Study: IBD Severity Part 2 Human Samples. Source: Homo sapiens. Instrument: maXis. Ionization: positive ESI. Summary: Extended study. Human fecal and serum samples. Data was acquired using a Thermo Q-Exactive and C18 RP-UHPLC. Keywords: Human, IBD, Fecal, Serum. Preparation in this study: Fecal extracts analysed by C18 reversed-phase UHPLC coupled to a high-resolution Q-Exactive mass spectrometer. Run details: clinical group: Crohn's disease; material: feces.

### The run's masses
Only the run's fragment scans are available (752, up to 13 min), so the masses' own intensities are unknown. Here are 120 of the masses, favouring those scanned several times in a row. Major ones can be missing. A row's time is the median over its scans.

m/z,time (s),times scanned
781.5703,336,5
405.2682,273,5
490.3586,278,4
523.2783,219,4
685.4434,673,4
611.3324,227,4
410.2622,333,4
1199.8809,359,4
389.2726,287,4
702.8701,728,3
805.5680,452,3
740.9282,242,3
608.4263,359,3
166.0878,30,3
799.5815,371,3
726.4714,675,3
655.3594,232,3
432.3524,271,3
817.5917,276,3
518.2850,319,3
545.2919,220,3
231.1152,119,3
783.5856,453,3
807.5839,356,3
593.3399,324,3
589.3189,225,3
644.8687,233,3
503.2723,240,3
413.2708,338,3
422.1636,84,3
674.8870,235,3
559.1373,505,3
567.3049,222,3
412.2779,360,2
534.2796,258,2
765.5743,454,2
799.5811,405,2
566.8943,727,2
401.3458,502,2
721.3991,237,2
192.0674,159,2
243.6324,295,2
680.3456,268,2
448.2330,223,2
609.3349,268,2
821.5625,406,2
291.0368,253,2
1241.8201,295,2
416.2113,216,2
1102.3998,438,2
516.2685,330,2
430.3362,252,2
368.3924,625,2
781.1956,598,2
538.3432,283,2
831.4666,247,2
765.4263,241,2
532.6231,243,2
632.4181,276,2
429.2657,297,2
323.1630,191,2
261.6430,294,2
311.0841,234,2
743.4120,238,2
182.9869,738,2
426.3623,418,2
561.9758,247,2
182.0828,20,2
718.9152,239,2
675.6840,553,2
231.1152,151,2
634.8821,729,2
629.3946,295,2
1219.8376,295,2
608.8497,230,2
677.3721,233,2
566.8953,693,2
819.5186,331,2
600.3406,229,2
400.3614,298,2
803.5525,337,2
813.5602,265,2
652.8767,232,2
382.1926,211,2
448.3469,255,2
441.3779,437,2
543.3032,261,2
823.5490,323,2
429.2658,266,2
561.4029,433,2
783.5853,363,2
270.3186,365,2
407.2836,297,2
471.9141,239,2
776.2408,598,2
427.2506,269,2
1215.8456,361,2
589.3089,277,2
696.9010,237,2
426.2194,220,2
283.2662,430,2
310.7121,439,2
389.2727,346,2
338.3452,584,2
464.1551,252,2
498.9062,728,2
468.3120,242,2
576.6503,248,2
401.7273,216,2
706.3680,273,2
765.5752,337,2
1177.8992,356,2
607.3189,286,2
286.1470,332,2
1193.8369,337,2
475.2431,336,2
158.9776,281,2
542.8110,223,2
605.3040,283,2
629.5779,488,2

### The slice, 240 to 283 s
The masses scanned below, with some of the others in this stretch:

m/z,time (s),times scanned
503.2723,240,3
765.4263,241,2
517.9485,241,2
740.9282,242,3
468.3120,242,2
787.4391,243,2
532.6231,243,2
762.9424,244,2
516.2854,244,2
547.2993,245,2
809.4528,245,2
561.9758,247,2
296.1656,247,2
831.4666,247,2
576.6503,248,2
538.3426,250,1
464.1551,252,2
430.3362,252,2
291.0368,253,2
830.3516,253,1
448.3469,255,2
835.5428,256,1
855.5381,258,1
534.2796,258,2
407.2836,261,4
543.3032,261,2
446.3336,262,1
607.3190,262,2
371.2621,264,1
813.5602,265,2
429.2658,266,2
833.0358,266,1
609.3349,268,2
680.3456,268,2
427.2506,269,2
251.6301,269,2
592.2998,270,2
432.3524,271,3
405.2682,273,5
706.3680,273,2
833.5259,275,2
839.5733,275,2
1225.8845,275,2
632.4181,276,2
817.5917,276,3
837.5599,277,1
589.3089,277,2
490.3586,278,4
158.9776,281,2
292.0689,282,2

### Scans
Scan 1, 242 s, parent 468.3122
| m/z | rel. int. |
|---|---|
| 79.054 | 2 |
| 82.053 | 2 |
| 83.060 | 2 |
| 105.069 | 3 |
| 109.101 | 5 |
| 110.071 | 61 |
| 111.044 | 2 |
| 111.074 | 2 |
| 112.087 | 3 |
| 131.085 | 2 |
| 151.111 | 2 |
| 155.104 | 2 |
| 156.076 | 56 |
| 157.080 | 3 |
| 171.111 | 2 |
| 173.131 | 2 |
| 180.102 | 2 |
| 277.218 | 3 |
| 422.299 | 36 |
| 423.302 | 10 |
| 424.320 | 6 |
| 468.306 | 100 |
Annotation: Composition C24H42N3O6+; not identified further. This scan alone may not settle the call. (p = 0.92).
Peaks: 105.069: C8H9+ | 109.101: C8H13+ | 110.071: C5H8N3+ | 112.087: C5H10N3+ | 156.076: C6H10N3O2+ | 277.218: C18H29O2+ | 422.299: C23H40N3O4+ | 468.306: C24H42N3O6+ precursor
Candidates for C24H41N3O6 [M+H]+, with the chance of each: O=C(O)CCCCCCCCCCCCCCCC(O)C(=O)NC(Cc1cnc[nH]1)C(=O)O (in silico) (8%) | CCCCCCCCC1OOC(CCCCCCCC(=O)NC(Cc2cnc[nH]2)C(=O)O)O1 (in silico) (4%) | other (88%)

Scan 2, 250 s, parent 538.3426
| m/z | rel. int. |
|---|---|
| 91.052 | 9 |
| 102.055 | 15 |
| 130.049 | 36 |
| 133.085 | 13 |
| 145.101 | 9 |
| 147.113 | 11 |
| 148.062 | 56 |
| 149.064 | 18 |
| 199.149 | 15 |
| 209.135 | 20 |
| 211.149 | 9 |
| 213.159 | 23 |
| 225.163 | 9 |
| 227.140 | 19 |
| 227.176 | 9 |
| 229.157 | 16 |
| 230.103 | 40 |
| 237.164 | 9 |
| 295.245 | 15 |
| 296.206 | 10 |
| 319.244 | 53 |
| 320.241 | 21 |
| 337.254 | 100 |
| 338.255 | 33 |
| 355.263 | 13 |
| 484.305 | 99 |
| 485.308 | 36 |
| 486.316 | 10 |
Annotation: Likely Glu-CA, CC(CCC(=O)NC(CCC(=O)O)C(=O)O)C1CCC2C3C(O)CC4CC(O)CCC4(C)C3CC(O)C12C or a close isomer (C29H47NO8, [M+H]+). This scan alone may not settle the call. (p = 0.77).
Peaks: 91.052: C7H7+ | 102.055: C4H8NO2+ | 130.049: C5H8NO3+ | 145.101: C11H13+ | 199.149: C15H19+ | 209.135: C9H21O5+ | 211.149: C16H19+ | 225.163: C17H21+ | 227.140: C16H19O+ | 227.176: C17H23+ | 229.157: C16H21O+ | 230.103: C10H16NO5+ | 237.164: C18H21+ | 296.206: C13H30NO6+ | 319.244: C17H35O5+ | 320.241: C16H34NO5+ | 337.254: C17H37O6+ | 355.263: C24H35O2+ | 484.305: C29H42NO5+
Candidates for C29H47NO8 [M+H]+, with the chance of each: Glu-CA, CC(CCC(=O)NC(CCC(=O)O)C(=O)O)C1CCC2C3C(O)CC4CC(O)CCC4(C)C3CC(O)C12C (27%) | other (73%)

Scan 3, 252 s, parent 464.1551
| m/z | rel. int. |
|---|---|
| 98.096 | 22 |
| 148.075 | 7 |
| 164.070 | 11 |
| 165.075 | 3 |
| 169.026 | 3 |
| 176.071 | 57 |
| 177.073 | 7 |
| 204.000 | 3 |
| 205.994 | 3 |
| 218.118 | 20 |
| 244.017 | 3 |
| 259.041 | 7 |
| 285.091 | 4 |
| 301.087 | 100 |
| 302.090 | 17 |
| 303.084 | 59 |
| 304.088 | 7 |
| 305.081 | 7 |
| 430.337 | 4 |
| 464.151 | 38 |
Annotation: Tentatively O=C1CCc2ccc(OCCCCN3CCN(c4ccc(O)c(Cl)c4Cl)CC3)cc2N1 (C23H27Cl2N3O3, [M+H]+). (p = 0.54). Class: Diazinanes. This scan alone may not settle the call.
Peaks: 98.096: C6H12N+ | 148.075: C9H10NO+ | 164.070: C9H10NO2+ | 176.071: C10H10NO2+ | 218.118: C13H16NO2+ | 259.041: C11H13Cl2N2O+ | 301.087: C14H19Cl2N2O+ | 303.084: C16H16ClN2O2+ | 464.151: C23H28Cl2N3O3+ precursor
Candidates for C23H27Cl2N3O3 [M+H]+, with the chance of each: O=C1CCc2ccc(OCCCCN3CCN(c4ccc(O)c(Cl)c4Cl)CC3)cc2N1 (54%) | O=C1CCc2ccc(OCCCCN3CC[N+]([O-])(c4cccc(Cl)c4Cl)CC3)cc2N1 (5%) | O=C1CCc2ccc(OCCCC[N+]3([O-])CCN(c4cccc(Cl)c4Cl)CC3)cc2N1 (4%) | other (37%)

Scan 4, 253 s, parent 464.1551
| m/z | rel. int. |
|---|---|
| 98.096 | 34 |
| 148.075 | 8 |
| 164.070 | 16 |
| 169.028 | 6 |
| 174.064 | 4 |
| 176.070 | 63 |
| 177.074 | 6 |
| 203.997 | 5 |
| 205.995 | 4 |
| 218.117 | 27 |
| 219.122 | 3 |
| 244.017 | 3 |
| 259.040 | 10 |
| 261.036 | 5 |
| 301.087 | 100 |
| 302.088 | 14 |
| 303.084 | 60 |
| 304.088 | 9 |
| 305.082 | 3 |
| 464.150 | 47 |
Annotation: Tentatively O=C1CCc2ccc(OCCCCN3CCN(c4ccc(O)c(Cl)c4Cl)CC3)cc2N1 (C23H27Cl2N3O3, [M+H]+). (p = 0.59). Class: Diazinanes.
Peaks: 98.096: C6H12N+ | 148.075: C9H10NO+ | 164.070: C9H10NO2+ | 176.070: C10H10NO2+ | 203.997: C8H8Cl2NO+ | 218.117: C13H16NO2+ | 259.040: C11H13Cl2N2O+ | 301.087: C14H19Cl2N2O+ | 464.150: C23H28Cl2N3O3+ precursor
Candidates for C23H27Cl2N3O3 [M+H]+, with the chance of each: O=C1CCc2ccc(OCCCCN3CCN(c4ccc(O)c(Cl)c4Cl)CC3)cc2N1 (59%) | O=C1CCc2ccc(OCCCCN3CC[N+]([O-])(c4cccc(Cl)c4Cl)CC3)cc2N1 (6%) | O=C1CCc2ccc(OCCCC[N+]3([O-])CCN(c4cccc(Cl)c4Cl)CC3)cc2N1 (5%) | other (30%)

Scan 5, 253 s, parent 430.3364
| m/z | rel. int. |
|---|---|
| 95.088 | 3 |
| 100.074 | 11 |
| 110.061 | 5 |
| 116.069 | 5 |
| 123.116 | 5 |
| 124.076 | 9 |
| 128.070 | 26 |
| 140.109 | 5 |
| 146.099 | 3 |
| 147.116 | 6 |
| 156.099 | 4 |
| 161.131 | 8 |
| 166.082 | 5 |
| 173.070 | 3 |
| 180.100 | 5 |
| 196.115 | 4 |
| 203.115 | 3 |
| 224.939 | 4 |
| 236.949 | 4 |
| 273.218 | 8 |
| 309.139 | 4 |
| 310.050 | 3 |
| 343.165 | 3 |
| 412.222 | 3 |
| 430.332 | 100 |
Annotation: Tentative composition C27H44NO3+. This scan alone may not settle the call. (p = 0.82).
Peaks: 100.074: C5H10NO+ | 116.069: C5H10NO2+ | 123.116: C9H15+ | 124.076: C7H10NO+ | 128.070: C6H10NO2+ | 147.116: C11H15+ | 161.131: C12H17+ | 180.100: C10H14NO2+ | 273.218: C19H29O+ | 430.332: C27H44NO3+ precursor

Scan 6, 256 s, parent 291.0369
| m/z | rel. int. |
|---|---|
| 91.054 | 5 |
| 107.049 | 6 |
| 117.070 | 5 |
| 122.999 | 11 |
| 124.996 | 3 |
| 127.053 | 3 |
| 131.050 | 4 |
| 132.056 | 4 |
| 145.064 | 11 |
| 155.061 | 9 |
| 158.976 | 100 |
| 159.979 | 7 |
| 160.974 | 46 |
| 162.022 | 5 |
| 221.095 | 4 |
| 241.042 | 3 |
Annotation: Likely calcium adduct ion: CaC7H13N3O7+. (p = 0.51)

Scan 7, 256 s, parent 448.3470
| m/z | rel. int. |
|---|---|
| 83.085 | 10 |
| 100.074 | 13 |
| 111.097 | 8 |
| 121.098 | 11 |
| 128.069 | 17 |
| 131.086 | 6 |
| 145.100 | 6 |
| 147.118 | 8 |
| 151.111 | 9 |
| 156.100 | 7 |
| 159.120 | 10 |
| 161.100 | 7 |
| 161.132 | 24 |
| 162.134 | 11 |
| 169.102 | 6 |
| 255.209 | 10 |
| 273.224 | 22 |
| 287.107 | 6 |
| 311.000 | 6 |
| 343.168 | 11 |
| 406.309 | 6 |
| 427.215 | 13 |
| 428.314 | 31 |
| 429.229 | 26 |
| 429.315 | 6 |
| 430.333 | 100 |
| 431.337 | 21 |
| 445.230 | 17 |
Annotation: Tentative composition C27H46NO4+. (p = 0.59).
Peaks: 83.085: C6H11+ | 100.074: C5H10NO+ | 128.069: C6H10NO2+ | 131.086: C10H11+ | 145.100: C11H13+ | 151.111: C10H15O+ | 156.100: C8H14NO2+ | 161.132: C12H17+ | 169.102: C13H13+ | 255.209: C19H27+ | 430.333: C27H44NO3+

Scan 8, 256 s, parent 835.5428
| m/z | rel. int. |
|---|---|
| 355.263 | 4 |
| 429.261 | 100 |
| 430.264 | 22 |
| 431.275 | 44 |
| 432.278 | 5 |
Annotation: Tentative composition C48H76NaO10+. (p = 0.85) Class: Steroids and steroid derivatives.

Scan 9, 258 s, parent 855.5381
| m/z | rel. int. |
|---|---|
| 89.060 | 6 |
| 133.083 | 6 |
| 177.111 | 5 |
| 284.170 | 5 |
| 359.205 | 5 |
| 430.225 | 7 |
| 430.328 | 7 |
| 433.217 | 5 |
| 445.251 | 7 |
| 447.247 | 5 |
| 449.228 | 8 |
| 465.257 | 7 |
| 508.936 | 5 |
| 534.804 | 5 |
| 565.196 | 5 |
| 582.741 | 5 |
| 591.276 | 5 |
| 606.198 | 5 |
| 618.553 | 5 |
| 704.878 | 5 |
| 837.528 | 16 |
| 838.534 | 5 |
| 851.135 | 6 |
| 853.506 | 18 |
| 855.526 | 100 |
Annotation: Tentative composition C48H80KO10+. This ion alone may not settle the call. (p = 0.73).
Peaks: 359.205: C18H31O7+ | 837.528: C48H78KO9+ | 855.526: C48H80KO10+ precursor

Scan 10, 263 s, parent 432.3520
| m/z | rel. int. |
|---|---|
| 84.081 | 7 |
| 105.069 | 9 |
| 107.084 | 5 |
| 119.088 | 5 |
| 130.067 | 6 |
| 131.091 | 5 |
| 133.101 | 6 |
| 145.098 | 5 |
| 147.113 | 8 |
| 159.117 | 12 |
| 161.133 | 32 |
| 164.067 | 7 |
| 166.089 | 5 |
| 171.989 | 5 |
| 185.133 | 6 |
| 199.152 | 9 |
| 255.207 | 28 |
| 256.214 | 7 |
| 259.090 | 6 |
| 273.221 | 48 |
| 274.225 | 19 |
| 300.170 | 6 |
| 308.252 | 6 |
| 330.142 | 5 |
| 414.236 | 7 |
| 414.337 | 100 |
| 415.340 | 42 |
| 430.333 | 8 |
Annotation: Tentative composition C27H46NO3+. (p = 0.84).
Peaks: 84.081: C5H10N+ | 105.069: C8H9+ | 107.084: C8H11+ | 133.101: C10H13+ | 159.117: C12H15+ | 161.133: C12H17+ | 185.133: C14H17+ | 255.207: C19H27+ | 273.221: C19H29O+ | 414.337: C27H44NO2+

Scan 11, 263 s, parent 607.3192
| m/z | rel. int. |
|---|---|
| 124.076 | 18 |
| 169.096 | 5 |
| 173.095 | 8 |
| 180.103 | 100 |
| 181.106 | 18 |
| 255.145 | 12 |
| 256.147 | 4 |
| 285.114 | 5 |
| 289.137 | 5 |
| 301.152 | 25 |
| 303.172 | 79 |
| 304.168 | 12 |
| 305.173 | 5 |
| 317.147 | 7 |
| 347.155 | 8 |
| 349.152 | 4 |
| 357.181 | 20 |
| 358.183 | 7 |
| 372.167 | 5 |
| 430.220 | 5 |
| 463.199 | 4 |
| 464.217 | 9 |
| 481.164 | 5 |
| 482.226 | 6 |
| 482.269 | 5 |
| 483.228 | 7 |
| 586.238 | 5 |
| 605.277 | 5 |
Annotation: C33H43N4O7+; most likely C33H42N4O7 as [M+H]+. No structure assigned. (p = 0.85). Class: Tetrapyrroles and derivatives.
Peaks: 124.076: C7H10NO+ | 169.096: C8H13N2O2+ | 173.095: C12H13O+ | 289.137: C12H21N2O6+ | 304.168: C21H22NO+ | 372.167: C23H22N3O2+ | 430.220: C24H32NO6+ | 481.164: C24H25N4O7+ | 482.269: C32H36NO3+ | 483.228: C30H31N2O4+

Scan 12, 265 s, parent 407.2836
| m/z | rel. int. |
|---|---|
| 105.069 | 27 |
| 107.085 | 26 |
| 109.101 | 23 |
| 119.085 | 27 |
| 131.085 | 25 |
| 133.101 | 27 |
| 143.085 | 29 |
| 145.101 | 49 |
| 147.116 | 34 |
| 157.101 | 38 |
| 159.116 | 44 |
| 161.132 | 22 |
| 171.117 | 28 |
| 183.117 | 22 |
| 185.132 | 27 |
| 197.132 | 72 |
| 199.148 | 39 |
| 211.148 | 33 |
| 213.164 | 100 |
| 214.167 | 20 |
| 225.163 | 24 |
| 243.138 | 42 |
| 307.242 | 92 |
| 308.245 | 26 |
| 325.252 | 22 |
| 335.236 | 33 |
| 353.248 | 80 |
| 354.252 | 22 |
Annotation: Tentatively 3-alpha-7-beta-12-keto, CC(CCC(=O)O)C1CCC2C3C(O)CC4CC(O)CCC4(C)C3CC(=O)C12C (C24H38O5, [M+H]+). (p = 0.68). Class: Steroids and steroid derivatives. This scan alone may not settle the call.
Peaks: 105.069: C8H9+ | 107.085: C8H11+ | 109.101: C8H13+ | 119.085: C9H11+ | 131.085: C10H11+ | 133.101: C10H13+ | 143.085: C11H11+ | 145.101: C11H13+ | 147.116: C11H15+ | 157.101: C12H13+ | 159.116: C12H15+ | 161.132: C12H17+ | 171.117: C13H15+ | 183.117: C14H15+ | 185.132: C14H17+ | 197.132: C15H17+ | 199.148: C15H19+ | 211.148: C16H19+ | 213.164: C16H21+ | 307.242: C23H31+ | 325.252: C23H33O+ | 335.236: C24H31O+ | 353.248: C24H33O2+
Candidates for C24H38O5 [M+H]+, with the chance of each: 3-alpha-7-beta-12-keto, CC(CCC(=O)O)C1CCC2C3C(O)CC4CC(O)CCC4(C)C3CC(=O)C12C (68%) | other (32%)

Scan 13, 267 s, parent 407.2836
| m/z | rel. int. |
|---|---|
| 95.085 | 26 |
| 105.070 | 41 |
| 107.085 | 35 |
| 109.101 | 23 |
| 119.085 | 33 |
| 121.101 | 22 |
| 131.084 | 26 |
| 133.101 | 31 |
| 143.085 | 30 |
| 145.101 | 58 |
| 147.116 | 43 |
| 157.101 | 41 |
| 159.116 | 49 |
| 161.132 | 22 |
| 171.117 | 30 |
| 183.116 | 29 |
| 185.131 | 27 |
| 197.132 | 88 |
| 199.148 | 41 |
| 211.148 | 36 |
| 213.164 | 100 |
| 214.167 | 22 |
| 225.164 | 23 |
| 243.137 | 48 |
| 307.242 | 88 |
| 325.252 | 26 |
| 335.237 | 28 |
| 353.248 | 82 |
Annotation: Tentatively 3-alpha-7-beta-12-keto, CC(CCC(=O)O)C1CCC2C3C(O)CC4CC(O)CCC4(C)C3CC(=O)C12C (C24H38O5, [M+H]+). (p = 0.66). Class: Steroids and steroid derivatives. This scan alone may not settle the call.
Peaks: 95.085: C7H11+ | 105.070: C8H9+ | 107.085: C8H11+ | 109.101: C8H13+ | 119.085: C9H11+ | 121.101: C9H13+ | 131.084: C10H11+ | 133.101: C10H13+ | 143.085: C11H11+ | 145.101: C11H13+ | 147.116: C11H15+ | 157.101: C12H13+ | 159.116: C12H15+ | 161.132: C12H17+ | 171.117: C13H15+ | 183.116: C14H15+ | 185.131: C14H17+ | 197.132: C15H17+ | 199.148: C15H19+ | 211.148: C16H19+ | 213.164: C16H21+ | 307.242: C23H31+ | 325.252: C23H33O+ | 335.237: C24H31O+ | 353.248: C24H33O2+
Candidates for C24H38O5 [M+H]+, with the chance of each: 3-alpha-7-beta-12-keto, CC(CCC(=O)O)C1CCC2C3C(O)CC4CC(O)CCC4(C)C3CC(=O)C12C (66%) | other (34%)

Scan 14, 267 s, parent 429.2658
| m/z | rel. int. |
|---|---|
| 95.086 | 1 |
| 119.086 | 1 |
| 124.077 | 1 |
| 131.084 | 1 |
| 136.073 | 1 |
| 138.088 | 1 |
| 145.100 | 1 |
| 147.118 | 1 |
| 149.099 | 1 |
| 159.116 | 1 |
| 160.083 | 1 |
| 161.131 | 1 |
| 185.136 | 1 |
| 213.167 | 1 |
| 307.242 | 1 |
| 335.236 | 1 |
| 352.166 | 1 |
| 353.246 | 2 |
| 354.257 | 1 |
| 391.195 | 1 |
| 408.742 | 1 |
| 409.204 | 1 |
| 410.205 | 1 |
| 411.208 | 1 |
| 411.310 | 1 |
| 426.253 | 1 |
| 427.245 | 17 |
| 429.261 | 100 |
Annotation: Tentative composition C24H38NaO5+. This scan alone may not settle the call.

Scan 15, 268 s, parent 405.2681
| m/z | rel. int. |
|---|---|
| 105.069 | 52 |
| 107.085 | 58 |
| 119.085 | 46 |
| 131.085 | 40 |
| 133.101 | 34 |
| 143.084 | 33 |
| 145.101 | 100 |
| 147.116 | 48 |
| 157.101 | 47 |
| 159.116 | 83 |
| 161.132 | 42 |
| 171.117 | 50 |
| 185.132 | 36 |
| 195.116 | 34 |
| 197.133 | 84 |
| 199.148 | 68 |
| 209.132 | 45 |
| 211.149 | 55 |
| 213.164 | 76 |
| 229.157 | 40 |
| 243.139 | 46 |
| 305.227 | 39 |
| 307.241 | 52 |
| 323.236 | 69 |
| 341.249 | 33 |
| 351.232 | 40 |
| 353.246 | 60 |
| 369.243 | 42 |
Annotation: C24H37O5+; most likely C24H36O5 as [M+H]+. No structure assigned. (p = 0.74). Class: Steroids and steroid derivatives.
Peaks: 105.069: C8H9+ | 107.085: C8H11+ | 119.085: C9H11+ | 131.085: C10H11+ | 133.101: C10H13+ | 143.084: C11H11+ | 145.101: C11H13+ | 147.116: C11H15+ | 157.101: C12H13+ | 159.116: C12H15+ | 161.132: C12H17+ | 171.117: C13H15+ | 185.132: C14H17+ | 195.116: C15H15+ | 197.133: C15H17+ | 199.148: C15H19+ | 209.132: C16H17+ | 211.149: C16H19+ | 213.164: C16H21+ | 229.157: C16H21O+ | 243.139: C16H19O2+ | 307.241: C23H31+ | 323.236: C23H31O+ | 341.249: C23H33O2+ | 351.232: C24H31O2+ | 369.243: C24H33O3+
Candidates for C24H36O5 [M+H]+, with the chance of each: 7beta-hydroxy-3,12-dioxo-5beta-cholan-24-oate, CC(CCC(=O)O)C1CCC2C3C(O)CC4CC(=O)CCC4(C)C3CC(=O)C12C (19%) | CC(CCC(=O)O)C1CC(=O)C2=C3CCC4CC(O)CCC4(C)C3CC(O)C21C (5%) | other (76%)

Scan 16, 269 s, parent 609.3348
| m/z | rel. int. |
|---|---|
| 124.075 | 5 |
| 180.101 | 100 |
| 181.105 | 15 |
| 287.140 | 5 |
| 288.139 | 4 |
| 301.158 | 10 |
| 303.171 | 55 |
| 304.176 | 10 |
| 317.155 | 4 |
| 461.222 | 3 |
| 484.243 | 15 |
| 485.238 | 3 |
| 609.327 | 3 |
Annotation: C33H45N4O7+; most likely C33H44N4O7 as [M+H]+. No structure assigned. (p = 0.85). Class: Tetrapyrroles and derivatives.
Peaks: 124.075: C7H10NO+ | 180.101: C10H14NO2+ | 301.158: C22H21O+ | 609.327: C33H45N4O7+ precursor

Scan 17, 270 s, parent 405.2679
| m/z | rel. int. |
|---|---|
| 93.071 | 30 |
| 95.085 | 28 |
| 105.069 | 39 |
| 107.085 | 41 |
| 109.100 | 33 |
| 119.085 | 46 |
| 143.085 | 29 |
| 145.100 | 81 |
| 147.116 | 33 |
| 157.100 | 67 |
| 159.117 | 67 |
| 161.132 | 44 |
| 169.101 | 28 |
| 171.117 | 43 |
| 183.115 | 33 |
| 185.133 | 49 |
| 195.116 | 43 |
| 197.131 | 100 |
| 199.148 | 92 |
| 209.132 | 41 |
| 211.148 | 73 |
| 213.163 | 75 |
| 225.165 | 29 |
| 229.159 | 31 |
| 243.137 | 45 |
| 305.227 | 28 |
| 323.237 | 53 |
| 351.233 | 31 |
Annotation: C24H37O5+; most likely C24H36O5 as [M+H]+. No structure assigned. (p = 0.73). Class: Steroids and steroid derivatives.
Peaks: 93.071: C7H9+ | 95.085: C7H11+ | 105.069: C8H9+ | 107.085: C8H11+ | 109.100: C8H13+ | 119.085: C9H11+ | 143.085: C11H11+ | 145.100: C11H13+ | 147.116: C11H15+ | 157.100: C12H13+ | 159.117: C12H15+ | 161.132: C12H17+ | 169.101: C13H13+ | 171.117: C13H15+ | 183.115: C14H15+ | 185.133: C14H17+ | 195.116: C15H15+ | 197.131: C15H17+ | 199.148: C15H19+ | 209.132: C16H17+ | 211.148: C16H19+ | 213.163: C16H21+ | 225.165: C17H21+ | 229.159: C16H21O+ | 243.137: C16H19O2+ | 305.227: C23H29+ | 323.237: C23H31O+ | 351.233: C24H31O2+
Candidates for C24H36O5 [M+H]+, with the chance of each: 7beta-hydroxy-3,12-dioxo-5beta-cholan-24-oate, CC(CCC(=O)O)C1CCC2C3C(O)CC4CC(=O)CCC4(C)C3CC(=O)C12C (18%) | CC(CCC(=O)O)C1CC(=O)C2=C3CCC4CC(O)CCC4(C)C3CC(O)C21C (5%) | other (77%)

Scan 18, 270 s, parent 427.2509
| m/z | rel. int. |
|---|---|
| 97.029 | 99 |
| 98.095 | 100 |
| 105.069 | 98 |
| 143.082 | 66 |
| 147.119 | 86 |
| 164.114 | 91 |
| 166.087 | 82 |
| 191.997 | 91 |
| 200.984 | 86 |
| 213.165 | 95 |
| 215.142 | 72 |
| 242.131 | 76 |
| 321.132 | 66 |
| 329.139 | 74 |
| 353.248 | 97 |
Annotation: Appears at about the same time as scan 15, and together they fit one molecule, C24H36O5, as [M+H]+ there and [M+Na]+ here. The ion is then C24H36NaO5+.

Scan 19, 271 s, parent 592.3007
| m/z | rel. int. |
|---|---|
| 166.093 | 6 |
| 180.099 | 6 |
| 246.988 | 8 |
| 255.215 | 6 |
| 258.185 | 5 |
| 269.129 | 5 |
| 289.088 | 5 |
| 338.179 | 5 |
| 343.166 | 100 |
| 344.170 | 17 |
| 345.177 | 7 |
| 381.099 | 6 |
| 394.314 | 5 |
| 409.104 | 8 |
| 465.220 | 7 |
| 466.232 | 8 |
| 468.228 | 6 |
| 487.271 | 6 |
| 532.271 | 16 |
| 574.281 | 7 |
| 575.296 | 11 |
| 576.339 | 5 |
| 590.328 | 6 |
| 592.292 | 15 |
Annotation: Tentative composition C29H47NNaO8S+. This scan alone may not settle the call. (p = 0.54).
Peaks: 180.099: C8H15NNaO2+ | 255.215: C16H31S+ | 343.166: C19H28NaO2S+ | 574.281: C29H45NNaO7S+ | 592.292: C29H47NNaO8S+ precursor

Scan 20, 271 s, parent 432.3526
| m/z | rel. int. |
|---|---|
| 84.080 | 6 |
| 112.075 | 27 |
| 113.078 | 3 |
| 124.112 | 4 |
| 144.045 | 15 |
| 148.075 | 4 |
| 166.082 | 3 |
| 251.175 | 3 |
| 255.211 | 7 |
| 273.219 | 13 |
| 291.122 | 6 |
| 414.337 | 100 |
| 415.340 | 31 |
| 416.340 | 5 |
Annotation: Tentative composition C27H46NO3+. This scan alone may not settle the call. (p = 0.86).
Peaks: 84.080: C5H10N+ | 112.075: C6H10NO+ | 144.045: C9H6NO+ | 255.211: C19H27+ | 273.219: C19H29O+ | 414.337: C27H44NO2+

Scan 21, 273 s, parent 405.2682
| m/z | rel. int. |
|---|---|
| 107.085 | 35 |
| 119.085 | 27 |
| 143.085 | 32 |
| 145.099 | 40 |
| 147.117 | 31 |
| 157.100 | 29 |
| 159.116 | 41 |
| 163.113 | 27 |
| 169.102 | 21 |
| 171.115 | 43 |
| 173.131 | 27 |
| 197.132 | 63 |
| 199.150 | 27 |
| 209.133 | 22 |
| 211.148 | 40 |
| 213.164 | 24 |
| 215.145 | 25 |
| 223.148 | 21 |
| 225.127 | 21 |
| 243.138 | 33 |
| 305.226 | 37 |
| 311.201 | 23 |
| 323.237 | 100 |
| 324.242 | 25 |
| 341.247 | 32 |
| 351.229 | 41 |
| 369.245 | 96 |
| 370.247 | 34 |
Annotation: C24H37O5+; most likely C24H36O5 as [M+H]+. No structure assigned. (p = 0.93). Class: Steroids and steroid derivatives.
Peaks: 107.085: C8H11+ | 119.085: C9H11+ | 143.085: C11H11+ | 145.099: C11H13+ | 147.117: C11H15+ | 157.100: C12H13+ | 159.116: C12H15+ | 169.102: C13H13+ | 171.115: C13H15+ | 173.131: C13H17+ | 197.132: C15H17+ | 209.133: C16H17+ | 211.148: C16H19+ | 213.164: C16H21+ | 243.138: C16H19O2+ | 305.226: C23H29+ | 311.201: C21H27O2+ | 323.237: C23H31O+ | 341.247: C23H33O2+ | 351.229: C24H31O2+ | 369.245: C24H33O3+
Candidates for C24H36O5 [M+H]+, with the chance of each: 7beta-hydroxy-3,12-dioxo-5beta-cholan-24-oate, CC(CCC(=O)O)C1CCC2C3C(O)CC4CC(=O)CCC4(C)C3CC(=O)C12C (9%) | 3alpha-Hydroxy-11,12-dioxo-5beta-cholan-24-oic Acid, CC(CCC(=O)O)C1CCC2C3CCC4CC(O)CCC4(C)C3C(=O)C(=O)C12C (4%) | other (87%)

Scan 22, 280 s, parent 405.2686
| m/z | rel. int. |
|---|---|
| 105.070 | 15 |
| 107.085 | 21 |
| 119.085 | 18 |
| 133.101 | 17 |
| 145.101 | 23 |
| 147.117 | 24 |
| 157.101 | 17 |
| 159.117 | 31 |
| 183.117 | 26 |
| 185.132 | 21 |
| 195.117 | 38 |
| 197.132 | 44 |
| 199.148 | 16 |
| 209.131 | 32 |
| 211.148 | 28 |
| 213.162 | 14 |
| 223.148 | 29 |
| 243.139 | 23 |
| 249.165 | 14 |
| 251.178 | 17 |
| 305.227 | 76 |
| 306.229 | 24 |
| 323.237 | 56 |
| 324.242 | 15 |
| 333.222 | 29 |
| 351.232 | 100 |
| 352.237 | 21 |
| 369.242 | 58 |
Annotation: Likely 3a-7,12-diketo-cholanic-acid, CC(CCC(=O)O)C1CCC2C3C(=O)CC4CC(O)CCC4(C)C3CC(=O)C12C or a close isomer (C24H36O5, [M+H]+). (p = 0.82). Class: Steroids and steroid derivatives.
Peaks: 105.070: C8H9+ | 107.085: C8H11+ | 119.085: C9H11+ | 133.101: C10H13+ | 145.101: C11H13+ | 147.117: C11H15+ | 157.101: C12H13+ | 159.117: C12H15+ | 183.117: C14H15+ | 185.132: C14H17+ | 195.117: C15H15+ | 197.132: C15H17+ | 199.148: C15H19+ | 209.131: C16H17+ | 211.148: C16H19+ | 213.162: C16H21+ | 243.139: C16H19O2+ | 305.227: C23H29+ | 323.237: C23H31O+ | 333.222: C24H29O+ | 351.232: C24H31O2+ | 369.242: C24H33O3+
Candidates for C24H36O5 [M+H]+, with the chance of each: 3a-7,12-diketo-cholanic-acid, CC(CCC(=O)O)C1CCC2C3C(=O)CC4CC(O)CCC4(C)C3CC(=O)C12C (44%) | CC(CCC(=O)O)C1CC(=O)C2=C3CCC4CC(O)CCC4(C)C3CC(O)C21C (5%) | CC12CCC(O)CC1CC(=O)C1(C)C2CC(=O)C2(C)C(CCCC(=O)O)CCC21 (5%) | 3alpha-Hydroxy-11,12-dioxo-5beta-cholan-24-oic Acid, CC(CCC(=O)O)C1CCC2C3CCC4CC(O)CCC4(C)C3C(=O)C(=O)C12C (4%) | 2beta,3beta-Dihydroxy-6-oxo-5alpha-chol-7-en-24-oic acid, CC(CCC(=O)O)C1CCC2C3=CC(=O)C4CC(O)C(O)CC4(C)C3CCC21C (3%) | other (39%)

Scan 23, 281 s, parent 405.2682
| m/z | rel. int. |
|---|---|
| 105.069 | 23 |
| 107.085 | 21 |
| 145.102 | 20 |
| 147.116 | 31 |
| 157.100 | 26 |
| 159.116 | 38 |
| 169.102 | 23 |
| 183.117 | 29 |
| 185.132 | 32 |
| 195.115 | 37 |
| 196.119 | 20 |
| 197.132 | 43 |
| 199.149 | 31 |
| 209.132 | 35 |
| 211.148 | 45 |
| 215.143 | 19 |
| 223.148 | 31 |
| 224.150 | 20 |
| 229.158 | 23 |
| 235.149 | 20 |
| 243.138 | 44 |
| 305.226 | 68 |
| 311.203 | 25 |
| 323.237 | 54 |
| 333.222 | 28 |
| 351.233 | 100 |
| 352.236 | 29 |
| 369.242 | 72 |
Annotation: C24H37O5+; most likely C24H36O5 as [M+H]+. No structure assigned. (p = 0.80). Class: Steroids and steroid derivatives. This scan alone may not settle the call.
Peaks: 105.069: C8H9+ | 107.085: C8H11+ | 145.102: C11H13+ | 147.116: C11H15+ | 157.100: C12H13+ | 159.116: C12H15+ | 183.117: C14H15+ | 185.132: C14H17+ | 195.115: C15H15+ | 197.132: C15H17+ | 199.149: C15H19+ | 209.132: C16H17+ | 211.148: C16H19+ | 215.143: C15H19O+ | 229.158: C16H21O+ | 243.138: C16H19O2+ | 305.226: C23H29+ | 323.237: C23H31O+ | 333.222: C24H29O+ | 351.233: C24H31O2+ | 369.242: C24H33O3+

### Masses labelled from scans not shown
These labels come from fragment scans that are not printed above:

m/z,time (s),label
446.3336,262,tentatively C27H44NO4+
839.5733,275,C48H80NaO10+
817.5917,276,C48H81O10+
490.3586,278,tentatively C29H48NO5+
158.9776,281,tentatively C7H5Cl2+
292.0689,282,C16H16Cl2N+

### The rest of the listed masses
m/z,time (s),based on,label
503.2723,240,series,"likely a PEG-type polymer or detergent, one of a series 44.026 Da apart in neutral mass"
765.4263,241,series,"likely a PEG-type polymer or detergent, one of a series 44.026 Da apart in neutral mass"
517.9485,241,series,"likely a PEG-type polymer or detergent, one of a series 44.026 Da apart in neutral mass"
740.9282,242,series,"likely a PEG-type polymer or detergent, one of a series 44.026 Da apart in neutral mass"
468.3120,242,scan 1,probably C24H42N3O6+
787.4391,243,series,"likely a PEG-type polymer or detergent, one of a series 44.026 Da apart in neutral mass"
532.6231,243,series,"likely a PEG-type polymer or detergent, one of a series 44.026 Da apart in neutral mass"
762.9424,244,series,"likely a PEG-type polymer or detergent, one of a series 44.026 Da apart in neutral mass"
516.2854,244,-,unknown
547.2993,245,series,"likely a PEG-type polymer or detergent, one of a series 44.026 Da apart in neutral mass"
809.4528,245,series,"likely a PEG-type polymer or detergent, one of a series 44.026 Da apart in neutral mass"
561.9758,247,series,"likely a PEG-type polymer or detergent, one of a series 44.026 Da apart in neutral mass"
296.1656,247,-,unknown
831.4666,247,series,"likely a PEG-type polymer or detergent, one of a series 44.026 Da apart in neutral mass"
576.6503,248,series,"likely a PEG-type polymer or detergent, one of a series 44.026 Da apart in neutral mass"
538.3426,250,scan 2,"likely Glu-CA or an isomer, C29H47NO8 [M+H]+"
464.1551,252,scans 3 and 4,"tentatively O=C1CCc2ccc(OCCCCN3CCN(c4ccc(O)c(Cl)c4Cl)CC3)cc2N1, C23H27Cl2N3O3 [M+H]+"
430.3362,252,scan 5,tentatively C27H44NO3+
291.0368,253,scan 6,probably a calcium adduct ion
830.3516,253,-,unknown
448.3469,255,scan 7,tentatively C27H46NO4+
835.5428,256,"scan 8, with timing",probably [2M+Na]+ of the molecule that gives 407.2836 (tentatively 3-alpha-7-beta-12-keto)
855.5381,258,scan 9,tentatively C48H80KO10+
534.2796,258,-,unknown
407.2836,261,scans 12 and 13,"tentatively 3-alpha-7-beta-12-keto, C24H38O5 [M+H]+"
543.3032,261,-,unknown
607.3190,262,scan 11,probably C33H42N4O7 [M+H]+
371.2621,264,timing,probably [M+H-2H2O]+ of the molecule that gives 407.2836 (tentatively 3-alpha-7-beta-12-keto)
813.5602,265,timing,probably [2M+H]+ of the molecule that gives 407.2836 (tentatively 3-alpha-7-beta-12-keto)
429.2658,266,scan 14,tentatively C24H38NaO5+
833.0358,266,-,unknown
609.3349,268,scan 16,probably C33H44N4O7 [M+H]+
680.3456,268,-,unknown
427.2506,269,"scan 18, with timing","probably [M+Na]+ of the molecule that gives 405.2682 (likely 3a-7,12-diketo-cholanic-acid or an isomer)"
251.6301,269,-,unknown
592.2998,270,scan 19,tentatively C29H47NNaO8S+
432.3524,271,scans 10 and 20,tentatively C27H46NO3+
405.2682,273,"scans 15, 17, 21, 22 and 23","likely 3a-7,12-diketo-cholanic-acid or an isomer, C24H36O5 [M+H]+"
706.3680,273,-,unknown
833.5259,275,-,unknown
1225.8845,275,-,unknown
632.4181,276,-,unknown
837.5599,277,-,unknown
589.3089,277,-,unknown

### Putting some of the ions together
- At 261 s, 4 masses probably come from one molecule, tentatively 3-alpha-7-beta-12-keto (C24H38O5): 407.2836 [M+H]+, 371.2621 [M+H-2H2O]+, 813.5602 [2M+H]+ and 835.5428 [2M+Na]+.
- At 273 s, 2 masses probably come from one molecule, likely 3a-7,12-diketo-cholanic-acid or an isomer (C24H36O5): 405.2682 [M+H]+ and 427.2506 [M+Na]+.